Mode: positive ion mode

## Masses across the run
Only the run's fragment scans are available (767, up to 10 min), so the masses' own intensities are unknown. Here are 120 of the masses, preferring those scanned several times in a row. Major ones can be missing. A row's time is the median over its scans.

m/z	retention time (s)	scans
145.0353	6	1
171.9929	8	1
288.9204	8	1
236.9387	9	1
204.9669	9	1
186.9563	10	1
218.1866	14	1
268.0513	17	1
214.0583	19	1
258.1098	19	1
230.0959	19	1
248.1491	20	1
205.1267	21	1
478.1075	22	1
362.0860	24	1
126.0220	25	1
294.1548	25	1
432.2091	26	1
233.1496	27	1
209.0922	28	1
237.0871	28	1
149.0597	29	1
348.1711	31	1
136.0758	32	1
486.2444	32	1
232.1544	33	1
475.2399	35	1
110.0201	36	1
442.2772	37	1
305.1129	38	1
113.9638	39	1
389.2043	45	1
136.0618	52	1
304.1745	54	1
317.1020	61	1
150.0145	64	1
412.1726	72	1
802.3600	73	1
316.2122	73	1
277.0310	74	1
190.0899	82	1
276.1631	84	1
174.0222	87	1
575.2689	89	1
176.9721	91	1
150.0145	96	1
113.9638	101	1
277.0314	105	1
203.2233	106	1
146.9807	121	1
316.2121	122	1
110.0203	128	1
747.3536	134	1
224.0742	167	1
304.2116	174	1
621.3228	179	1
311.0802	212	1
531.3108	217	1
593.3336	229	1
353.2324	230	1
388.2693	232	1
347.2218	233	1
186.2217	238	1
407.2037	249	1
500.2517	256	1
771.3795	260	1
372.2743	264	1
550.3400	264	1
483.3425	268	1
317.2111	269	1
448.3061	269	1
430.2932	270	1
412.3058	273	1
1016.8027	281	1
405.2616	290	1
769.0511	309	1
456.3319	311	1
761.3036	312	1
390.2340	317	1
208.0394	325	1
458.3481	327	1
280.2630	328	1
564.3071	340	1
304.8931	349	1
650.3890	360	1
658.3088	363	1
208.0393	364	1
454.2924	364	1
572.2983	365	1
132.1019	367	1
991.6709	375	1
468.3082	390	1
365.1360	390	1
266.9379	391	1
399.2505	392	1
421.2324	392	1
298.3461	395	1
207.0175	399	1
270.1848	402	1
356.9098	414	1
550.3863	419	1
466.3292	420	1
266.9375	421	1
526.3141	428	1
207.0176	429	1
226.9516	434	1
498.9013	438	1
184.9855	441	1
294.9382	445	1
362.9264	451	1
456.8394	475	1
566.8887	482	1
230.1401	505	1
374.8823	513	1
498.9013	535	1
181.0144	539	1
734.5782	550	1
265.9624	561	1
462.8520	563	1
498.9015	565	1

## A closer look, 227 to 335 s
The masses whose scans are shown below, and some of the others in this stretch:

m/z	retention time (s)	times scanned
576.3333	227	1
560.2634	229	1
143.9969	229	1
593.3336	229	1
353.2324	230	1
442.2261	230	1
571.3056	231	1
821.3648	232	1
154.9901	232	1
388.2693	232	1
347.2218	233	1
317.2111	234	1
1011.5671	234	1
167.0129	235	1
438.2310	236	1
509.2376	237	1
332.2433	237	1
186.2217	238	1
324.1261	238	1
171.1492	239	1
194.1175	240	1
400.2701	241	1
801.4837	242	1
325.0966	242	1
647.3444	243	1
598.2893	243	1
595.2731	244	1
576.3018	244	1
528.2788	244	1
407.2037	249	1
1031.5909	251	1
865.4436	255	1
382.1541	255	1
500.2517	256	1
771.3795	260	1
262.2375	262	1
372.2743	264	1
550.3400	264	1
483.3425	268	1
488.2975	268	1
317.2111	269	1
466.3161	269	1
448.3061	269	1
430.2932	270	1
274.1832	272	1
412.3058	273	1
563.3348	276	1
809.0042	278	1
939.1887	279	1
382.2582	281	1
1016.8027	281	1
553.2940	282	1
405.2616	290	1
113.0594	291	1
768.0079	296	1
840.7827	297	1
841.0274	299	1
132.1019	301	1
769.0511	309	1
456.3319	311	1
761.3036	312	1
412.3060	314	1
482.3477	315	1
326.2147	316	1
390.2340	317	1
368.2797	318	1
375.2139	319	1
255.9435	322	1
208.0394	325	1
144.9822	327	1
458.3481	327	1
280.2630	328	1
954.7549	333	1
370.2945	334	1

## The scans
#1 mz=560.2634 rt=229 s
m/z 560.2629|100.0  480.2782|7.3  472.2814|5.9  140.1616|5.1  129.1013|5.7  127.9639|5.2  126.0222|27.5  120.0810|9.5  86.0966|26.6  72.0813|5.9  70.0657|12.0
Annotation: Fragments with one fitting formula: 120.0810 C8H10N+, 86.0966 C5H12N+, 72.0813 C4H10N+, 70.0657 C4H8N+.

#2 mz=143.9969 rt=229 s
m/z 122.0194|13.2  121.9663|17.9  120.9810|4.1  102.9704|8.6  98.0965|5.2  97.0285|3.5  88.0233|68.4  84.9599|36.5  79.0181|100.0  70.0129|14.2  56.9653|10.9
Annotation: Reads as inorganic or metal-containing ion. This scan alone may not settle the call. Confidence 0.78.

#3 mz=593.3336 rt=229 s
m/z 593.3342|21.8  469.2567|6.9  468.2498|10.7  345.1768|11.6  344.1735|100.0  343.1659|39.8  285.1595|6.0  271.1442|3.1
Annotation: Peaks explained: 468.2498 C26H34N3O5+, 343.1659 C19H23N2O4+, 285.1595 C17H21N2O2+. Ion C33H45N4O6+, likely [M+H]+ of C33H44N4O6; structure open. Confidence 0.74.
Chance of each structure for C33H44N4O6 [M+H]+:
CCC1=C(C)C(Cc2[nH]c(C=C3N=C(CC4NC(=O)C(C)C4CC)C(C)=C3CCC(=O)O)c(CCC(=O)O)c2C)NC1=O (in silico) 0.16
something else 0.84

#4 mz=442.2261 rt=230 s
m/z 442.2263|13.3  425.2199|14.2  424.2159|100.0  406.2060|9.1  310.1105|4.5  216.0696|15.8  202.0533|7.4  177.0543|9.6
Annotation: Formula candidates: C22H36NO6S+ 0.74. Neutral losses: H2O to 424.2159.

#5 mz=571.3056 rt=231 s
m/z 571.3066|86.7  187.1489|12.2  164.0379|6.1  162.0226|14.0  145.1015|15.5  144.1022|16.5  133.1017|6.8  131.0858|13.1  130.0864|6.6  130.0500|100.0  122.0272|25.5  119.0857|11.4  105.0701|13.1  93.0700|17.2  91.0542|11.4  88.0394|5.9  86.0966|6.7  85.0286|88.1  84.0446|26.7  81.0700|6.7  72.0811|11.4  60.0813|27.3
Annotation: Formula candidates: C28H47N2O8S+ 0.12. Fragments with one fitting formula: 130.0500 C5H8NO3+, 93.0700 C7H9+, 85.0286 C4H5O2+, 84.0446 C4H6NO+, 60.0813 C3H10N+.

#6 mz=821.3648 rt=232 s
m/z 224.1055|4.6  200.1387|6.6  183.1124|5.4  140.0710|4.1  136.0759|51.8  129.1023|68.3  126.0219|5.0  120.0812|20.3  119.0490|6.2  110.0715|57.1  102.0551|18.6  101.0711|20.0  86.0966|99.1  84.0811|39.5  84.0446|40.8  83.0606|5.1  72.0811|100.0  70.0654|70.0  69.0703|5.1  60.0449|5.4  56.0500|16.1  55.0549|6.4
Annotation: Fragments with one fitting formula: 129.1023 C6H13N2O+, 110.0715 C5H8N3+, 86.0966 C5H12N+, 72.0811 C4H10N+, 70.0654 C4H8N+.

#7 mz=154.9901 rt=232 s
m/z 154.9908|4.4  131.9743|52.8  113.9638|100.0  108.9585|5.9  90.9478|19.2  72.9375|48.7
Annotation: Reads as inorganic or metal-containing ion. Confidence 0.80.

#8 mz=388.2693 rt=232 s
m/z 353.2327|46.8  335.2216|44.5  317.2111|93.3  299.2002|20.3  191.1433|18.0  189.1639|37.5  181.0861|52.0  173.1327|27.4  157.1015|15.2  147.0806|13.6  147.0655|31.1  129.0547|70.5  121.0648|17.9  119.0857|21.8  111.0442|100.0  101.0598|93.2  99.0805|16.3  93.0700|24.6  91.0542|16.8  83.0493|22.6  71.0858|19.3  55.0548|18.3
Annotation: [M+NH4]+ of C20H34O6; best candidate, uncertain: 6-keto-PGF1a, CCCCCC(O)C=CC1C(O)CC(O)C1CC(=O)CCCCC(=O)O. Confidence 0.60. Likely class: Fatty Acyls.
Chance of each structure for C20H34O6 [M+NH4]+:
6-keto-PGF1a, CCCCCC(O)C=CC1C(O)CC(O)C1CC(=O)CCCCC(=O)O 0.60
CCCCCC(O)C=CC1C(O)CC2OC(C(O)CCCC(=O)O)CC21 0.05
CCCCCC=CCC(O)C=CC(O)C1CC(O)C(CCCC(=O)O)O1 0.04
something else 0.31

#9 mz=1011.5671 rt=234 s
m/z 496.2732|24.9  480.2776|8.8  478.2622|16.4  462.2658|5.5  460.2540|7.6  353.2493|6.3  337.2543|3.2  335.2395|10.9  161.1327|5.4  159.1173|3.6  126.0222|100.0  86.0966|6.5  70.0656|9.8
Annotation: Fragments with one fitting formula: 161.1327 C12H17+, 86.0966 C5H12N+, 70.0656 C4H8N+.

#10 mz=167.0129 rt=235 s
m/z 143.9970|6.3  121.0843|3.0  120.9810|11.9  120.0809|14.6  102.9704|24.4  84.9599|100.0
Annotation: Likely calcium adduct ion: CaC5H7N2O2+. Confidence 0.86.

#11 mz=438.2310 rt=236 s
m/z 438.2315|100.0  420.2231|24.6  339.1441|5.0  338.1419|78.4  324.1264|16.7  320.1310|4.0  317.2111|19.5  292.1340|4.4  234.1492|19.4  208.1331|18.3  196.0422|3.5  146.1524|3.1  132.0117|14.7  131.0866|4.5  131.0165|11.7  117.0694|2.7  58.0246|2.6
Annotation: Ion formula probably C23H36NO5S+. This scan alone may not settle the call. Confidence 0.68.

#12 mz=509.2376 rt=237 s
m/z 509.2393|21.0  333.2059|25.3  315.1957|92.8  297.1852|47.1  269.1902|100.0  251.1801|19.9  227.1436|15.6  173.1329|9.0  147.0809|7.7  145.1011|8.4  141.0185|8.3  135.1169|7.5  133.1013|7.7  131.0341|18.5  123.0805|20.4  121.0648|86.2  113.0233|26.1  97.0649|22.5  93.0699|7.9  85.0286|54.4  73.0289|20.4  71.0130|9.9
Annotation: Fragment formulas: 315.1957 C20H27O3+, 269.1902 C19H25O+, 121.0648 C8H9O+. Ion C26H37O10+, likely [M+H]+ of C26H36O10; structure open. Confidence 0.83.

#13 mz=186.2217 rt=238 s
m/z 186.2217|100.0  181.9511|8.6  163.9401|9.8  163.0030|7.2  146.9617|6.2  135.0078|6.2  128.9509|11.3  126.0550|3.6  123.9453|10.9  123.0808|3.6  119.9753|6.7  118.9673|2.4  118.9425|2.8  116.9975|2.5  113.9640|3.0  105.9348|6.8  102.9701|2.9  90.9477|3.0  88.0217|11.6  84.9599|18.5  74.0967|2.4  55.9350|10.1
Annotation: Ion formula probably C12H28N+. This spectrum alone may not be enough to confirm it.

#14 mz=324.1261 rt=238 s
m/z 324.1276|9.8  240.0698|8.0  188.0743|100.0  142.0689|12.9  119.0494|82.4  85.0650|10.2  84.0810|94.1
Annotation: Formula candidates: C16H22NO4S+ 0.86. The first would be C16H21NO4S as [M+H]+. If C16H22NO4S+: assigned product ions: 188.0743 C8H14NO2S+, 142.0689 C7H12NS+, 119.0494 C8H7O+, 84.0810 C5H10N+.

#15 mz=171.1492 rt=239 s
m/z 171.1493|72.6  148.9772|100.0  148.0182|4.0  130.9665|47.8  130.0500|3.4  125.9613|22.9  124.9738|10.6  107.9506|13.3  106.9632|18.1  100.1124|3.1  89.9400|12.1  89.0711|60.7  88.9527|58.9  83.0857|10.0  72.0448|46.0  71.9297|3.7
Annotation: Assigned product ions: 89.0711 C3H9N2O+, 83.0857 C6H11+, 72.0448 C3H6NO+. Ion formula probably C9H19N2O+. Much of the strong signal is not assigned to this ion.

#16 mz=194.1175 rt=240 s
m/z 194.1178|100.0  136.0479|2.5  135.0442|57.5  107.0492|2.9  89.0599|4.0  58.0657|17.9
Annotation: Peaks explained: 135.0442 C8H7O2+, 107.0492 C7H7O+, 58.0657 C3H8N+. [M]+ of C11H16NO2; best candidate, uncertain: (4-carboxyphenyl)methyl-trimethylazanium, C[N+](C)(C)Cc1ccc(C(=O)O)cc1. Confidence 0.58.
Chance of each structure for C11H16NO2 [M]+:
(4-carboxyphenyl)methyl-trimethylazanium, C[N+](C)(C)Cc1ccc(C(=O)O)cc1 0.58
(3-carboxyphenyl)methyl-trimethylazanium, C[N+](C)(C)Cc1cccc(C(=O)O)c1 0.06
something else 0.36

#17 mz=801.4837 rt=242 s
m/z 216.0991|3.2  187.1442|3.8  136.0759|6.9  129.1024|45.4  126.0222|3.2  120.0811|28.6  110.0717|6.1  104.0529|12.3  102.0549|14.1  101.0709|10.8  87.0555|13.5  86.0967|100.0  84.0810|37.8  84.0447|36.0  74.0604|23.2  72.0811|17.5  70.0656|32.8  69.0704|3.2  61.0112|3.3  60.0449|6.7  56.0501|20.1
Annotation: Fragments with one fitting formula: 129.1024 C6H13N2O+, 86.0967 C5H12N+, 84.0810 C5H10N+, 84.0447 C4H6NO+, 70.0656 C4H8N+.

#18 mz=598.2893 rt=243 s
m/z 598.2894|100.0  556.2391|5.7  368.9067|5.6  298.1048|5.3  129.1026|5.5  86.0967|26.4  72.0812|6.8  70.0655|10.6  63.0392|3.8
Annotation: Ion formula probably C31H36N9O4+. Confidence 0.59.
Chance of each structure for C31H35N9O4 [M+H]+:
C=CC(=O)Nc1cc(Nc2ncc(C(=O)O)c(Nc3ccccc3-c3ccn(C)n3)n2)c(OC)cc1N1CCC(N(C)C)C1 0.22
something else 0.78

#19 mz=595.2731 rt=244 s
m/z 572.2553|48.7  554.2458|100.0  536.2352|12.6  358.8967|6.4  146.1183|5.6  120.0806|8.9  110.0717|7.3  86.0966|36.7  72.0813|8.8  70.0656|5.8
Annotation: Fragments with one fitting formula: 120.0806 C8H10N+, 110.0717 C5H8N3+, 86.0966 C5H12N+, 72.0813 C4H10N+, 70.0656 C4H8N+.

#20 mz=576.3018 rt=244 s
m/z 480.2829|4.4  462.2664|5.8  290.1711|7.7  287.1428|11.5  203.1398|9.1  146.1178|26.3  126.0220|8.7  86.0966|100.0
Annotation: Fragments with one fitting formula: 146.1178 C7H16NO2+, 86.0966 C5H12N+.

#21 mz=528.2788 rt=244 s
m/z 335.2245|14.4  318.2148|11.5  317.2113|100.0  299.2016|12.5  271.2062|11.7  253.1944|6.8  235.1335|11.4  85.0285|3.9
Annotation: Ion formula probably C26H42NO10+. Confidence 0.62.

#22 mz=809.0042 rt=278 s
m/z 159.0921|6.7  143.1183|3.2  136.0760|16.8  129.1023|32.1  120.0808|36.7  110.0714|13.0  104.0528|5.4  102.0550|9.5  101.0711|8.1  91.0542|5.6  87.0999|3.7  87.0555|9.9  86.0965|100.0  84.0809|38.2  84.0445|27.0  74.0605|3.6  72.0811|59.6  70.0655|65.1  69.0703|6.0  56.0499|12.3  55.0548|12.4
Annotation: Fragments with one fitting formula: 120.0808 C8H10N+, 86.0965 C5H12N+, 84.0809 C5H10N+, 72.0811 C4H10N+, 70.0655 C4H8N+.

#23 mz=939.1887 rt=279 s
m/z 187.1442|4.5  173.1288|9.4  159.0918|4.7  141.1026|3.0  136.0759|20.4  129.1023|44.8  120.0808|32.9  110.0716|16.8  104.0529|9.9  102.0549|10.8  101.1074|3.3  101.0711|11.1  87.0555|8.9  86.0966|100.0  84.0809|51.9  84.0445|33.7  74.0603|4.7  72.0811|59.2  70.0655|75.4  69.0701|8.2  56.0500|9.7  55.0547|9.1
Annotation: Fragments with one fitting formula: 129.1023 C6H13N2O+, 86.0966 C5H12N+, 84.0809 C5H10N+, 72.0811 C4H10N+, 70.0655 C4H8N+.

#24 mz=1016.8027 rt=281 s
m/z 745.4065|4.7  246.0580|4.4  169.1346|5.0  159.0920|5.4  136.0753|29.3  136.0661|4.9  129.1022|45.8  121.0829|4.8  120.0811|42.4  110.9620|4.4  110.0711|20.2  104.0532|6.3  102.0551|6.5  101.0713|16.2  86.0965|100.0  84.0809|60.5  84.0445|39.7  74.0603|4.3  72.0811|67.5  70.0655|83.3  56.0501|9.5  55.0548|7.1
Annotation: Fragments with one fitting formula: 129.1022 C6H13N2O+, 86.0965 C5H12N+, 84.0809 C5H10N+, 72.0811 C4H10N+, 70.0655 C4H8N+.

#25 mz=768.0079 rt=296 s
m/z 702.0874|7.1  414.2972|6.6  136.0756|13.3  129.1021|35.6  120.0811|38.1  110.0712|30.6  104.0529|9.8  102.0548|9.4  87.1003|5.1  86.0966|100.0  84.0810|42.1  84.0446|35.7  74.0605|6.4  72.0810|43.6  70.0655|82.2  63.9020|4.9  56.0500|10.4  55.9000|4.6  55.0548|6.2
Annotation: Fragments with one fitting formula: 120.0811 C8H10N+, 86.0966 C5H12N+, 84.0810 C5H10N+, 72.0810 C4H10N+, 70.0655 C4H8N+.

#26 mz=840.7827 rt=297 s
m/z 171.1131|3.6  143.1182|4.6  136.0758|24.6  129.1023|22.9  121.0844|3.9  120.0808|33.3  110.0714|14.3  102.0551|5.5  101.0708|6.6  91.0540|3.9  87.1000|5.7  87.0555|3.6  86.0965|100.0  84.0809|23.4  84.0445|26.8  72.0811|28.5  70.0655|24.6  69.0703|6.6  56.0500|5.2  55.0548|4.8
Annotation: Fragments with one fitting formula: 136.0758 C8H10NO+, 120.0808 C8H10N+, 86.0965 C5H12N+, 84.0445 C4H6NO+, 72.0811 C4H10N+.

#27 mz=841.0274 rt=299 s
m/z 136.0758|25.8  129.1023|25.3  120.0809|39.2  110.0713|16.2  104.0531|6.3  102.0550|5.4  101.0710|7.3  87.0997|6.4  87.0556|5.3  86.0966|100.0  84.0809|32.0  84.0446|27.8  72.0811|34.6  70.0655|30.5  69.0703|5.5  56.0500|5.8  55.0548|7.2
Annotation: Fragments with one fitting formula: 120.0809 C8H10N+, 86.0966 C5H12N+, 84.0809 C5H10N+, 72.0811 C4H10N+, 70.0655 C4H8N+.

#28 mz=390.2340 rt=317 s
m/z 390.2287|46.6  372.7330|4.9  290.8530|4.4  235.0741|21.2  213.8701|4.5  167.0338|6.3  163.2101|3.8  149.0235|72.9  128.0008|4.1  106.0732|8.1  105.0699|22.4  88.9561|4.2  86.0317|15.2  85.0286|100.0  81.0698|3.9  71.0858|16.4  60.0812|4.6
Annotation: Fragments with one fitting formula: 105.0699 C8H9+, 85.0286 C4H5O2+, 71.0858 C5H11+.

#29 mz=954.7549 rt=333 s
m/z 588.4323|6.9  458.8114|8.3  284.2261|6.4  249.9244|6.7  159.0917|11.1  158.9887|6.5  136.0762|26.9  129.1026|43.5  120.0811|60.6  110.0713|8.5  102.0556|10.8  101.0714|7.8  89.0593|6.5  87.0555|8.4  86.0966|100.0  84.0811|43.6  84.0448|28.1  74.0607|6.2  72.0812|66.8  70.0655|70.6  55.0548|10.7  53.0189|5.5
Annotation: Fragments with one fitting formula: 120.0811 C8H10N+, 86.0966 C5H12N+, 84.0811 C5H10N+, 72.0812 C4H10N+, 70.0655 C4H8N+.

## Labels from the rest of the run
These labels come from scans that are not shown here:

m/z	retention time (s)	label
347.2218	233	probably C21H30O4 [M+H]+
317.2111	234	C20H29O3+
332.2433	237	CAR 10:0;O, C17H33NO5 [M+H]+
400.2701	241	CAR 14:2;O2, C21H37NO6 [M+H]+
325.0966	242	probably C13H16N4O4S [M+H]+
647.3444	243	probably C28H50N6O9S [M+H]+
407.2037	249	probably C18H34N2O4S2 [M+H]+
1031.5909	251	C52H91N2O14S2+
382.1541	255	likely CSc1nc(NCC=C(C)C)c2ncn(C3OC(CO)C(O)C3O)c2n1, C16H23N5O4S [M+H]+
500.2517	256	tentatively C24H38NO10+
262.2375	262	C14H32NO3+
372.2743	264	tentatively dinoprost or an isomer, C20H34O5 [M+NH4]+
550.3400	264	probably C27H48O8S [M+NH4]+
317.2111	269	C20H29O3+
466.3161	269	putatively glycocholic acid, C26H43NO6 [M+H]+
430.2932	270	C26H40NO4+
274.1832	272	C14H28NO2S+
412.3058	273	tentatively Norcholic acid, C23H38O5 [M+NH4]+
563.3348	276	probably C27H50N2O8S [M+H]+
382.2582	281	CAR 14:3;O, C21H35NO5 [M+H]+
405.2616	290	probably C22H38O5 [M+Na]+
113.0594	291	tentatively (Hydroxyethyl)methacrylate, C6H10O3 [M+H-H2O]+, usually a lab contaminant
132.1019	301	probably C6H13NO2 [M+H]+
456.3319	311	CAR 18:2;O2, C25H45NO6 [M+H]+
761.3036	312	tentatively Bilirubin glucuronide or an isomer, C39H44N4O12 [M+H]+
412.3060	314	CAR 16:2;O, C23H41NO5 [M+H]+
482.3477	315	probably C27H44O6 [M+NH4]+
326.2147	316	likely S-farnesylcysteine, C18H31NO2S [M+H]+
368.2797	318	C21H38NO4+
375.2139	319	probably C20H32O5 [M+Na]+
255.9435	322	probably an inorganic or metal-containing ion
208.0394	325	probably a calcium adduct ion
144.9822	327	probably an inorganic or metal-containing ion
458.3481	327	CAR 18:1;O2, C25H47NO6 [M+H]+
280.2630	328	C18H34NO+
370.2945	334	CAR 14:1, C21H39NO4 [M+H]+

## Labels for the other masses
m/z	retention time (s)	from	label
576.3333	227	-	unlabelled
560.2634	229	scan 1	unlabelled
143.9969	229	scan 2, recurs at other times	probably an inorganic or metal-containing ion (perhaps background, or a peak's tail)
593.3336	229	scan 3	probably C33H44N4O6 [M+H]+
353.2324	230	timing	probably [M+H-H2O]+ of the molecule that gives 388.2693 (tentatively 6-keto-PGF1a)
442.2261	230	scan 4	unlabelled
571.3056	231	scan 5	unlabelled
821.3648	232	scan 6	unlabelled
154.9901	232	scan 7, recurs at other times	probably an inorganic or metal-containing ion (perhaps background, or a peak's tail)
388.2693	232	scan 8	tentatively 6-keto-PGF1a, C20H34O6 [M+NH4]+
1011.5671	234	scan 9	unlabelled
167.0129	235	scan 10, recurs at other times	probably a calcium adduct ion (perhaps background, or a peak's tail)
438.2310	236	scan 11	tentatively C23H36NO5S+
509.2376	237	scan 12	probably C26H36O10 [M+H]+
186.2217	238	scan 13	tentatively C12H28N+
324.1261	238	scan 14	unlabelled
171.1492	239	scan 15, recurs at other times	tentatively C9H19N2O+ (the spectrum may be mixed) (perhaps background, or a peak's tail)
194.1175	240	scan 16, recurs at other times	tentatively (4-carboxyphenyl)methyl-trimethylazanium, C11H16NO2 [M]+, usually a lab contaminant (perhaps background, or a peak's tail)
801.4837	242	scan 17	unlabelled
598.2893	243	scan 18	tentatively C31H36N9O4+
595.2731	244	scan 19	unlabelled
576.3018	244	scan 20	unlabelled
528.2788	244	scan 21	tentatively C26H42NO10+
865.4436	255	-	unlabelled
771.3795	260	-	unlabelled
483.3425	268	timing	probably [M+NH4]+ of the molecule that gives 466.3161 (putatively glycocholic acid)
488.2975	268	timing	probably [M+Na]+ of the molecule that gives 466.3161 (putatively glycocholic acid)
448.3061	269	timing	probably [M+H-H2O]+ of the molecule that gives 466.3161 (putatively glycocholic acid)
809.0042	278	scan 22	unlabelled
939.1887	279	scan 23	unlabelled
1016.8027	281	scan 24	unlabelled
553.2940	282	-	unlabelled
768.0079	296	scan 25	unlabelled
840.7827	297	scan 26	unlabelled
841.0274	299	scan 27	unlabelled
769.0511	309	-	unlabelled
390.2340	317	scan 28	unlabelled
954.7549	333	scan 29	unlabelled

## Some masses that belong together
- At 232 s, 2 masses probably come from one molecule, tentatively 6-keto-PGF1a (C20H34O6): 388.2693 [M+NH4]+ and 353.2324 [M+H-H2O]+.
- At 269 s, 4 masses probably come from one molecule, putatively glycocholic acid (C26H43NO6): 466.3161 [M+H]+, 488.2975 [M+Na]+, 483.3425 [M+NH4]+ and 448.3061 [M+H-H2O]+.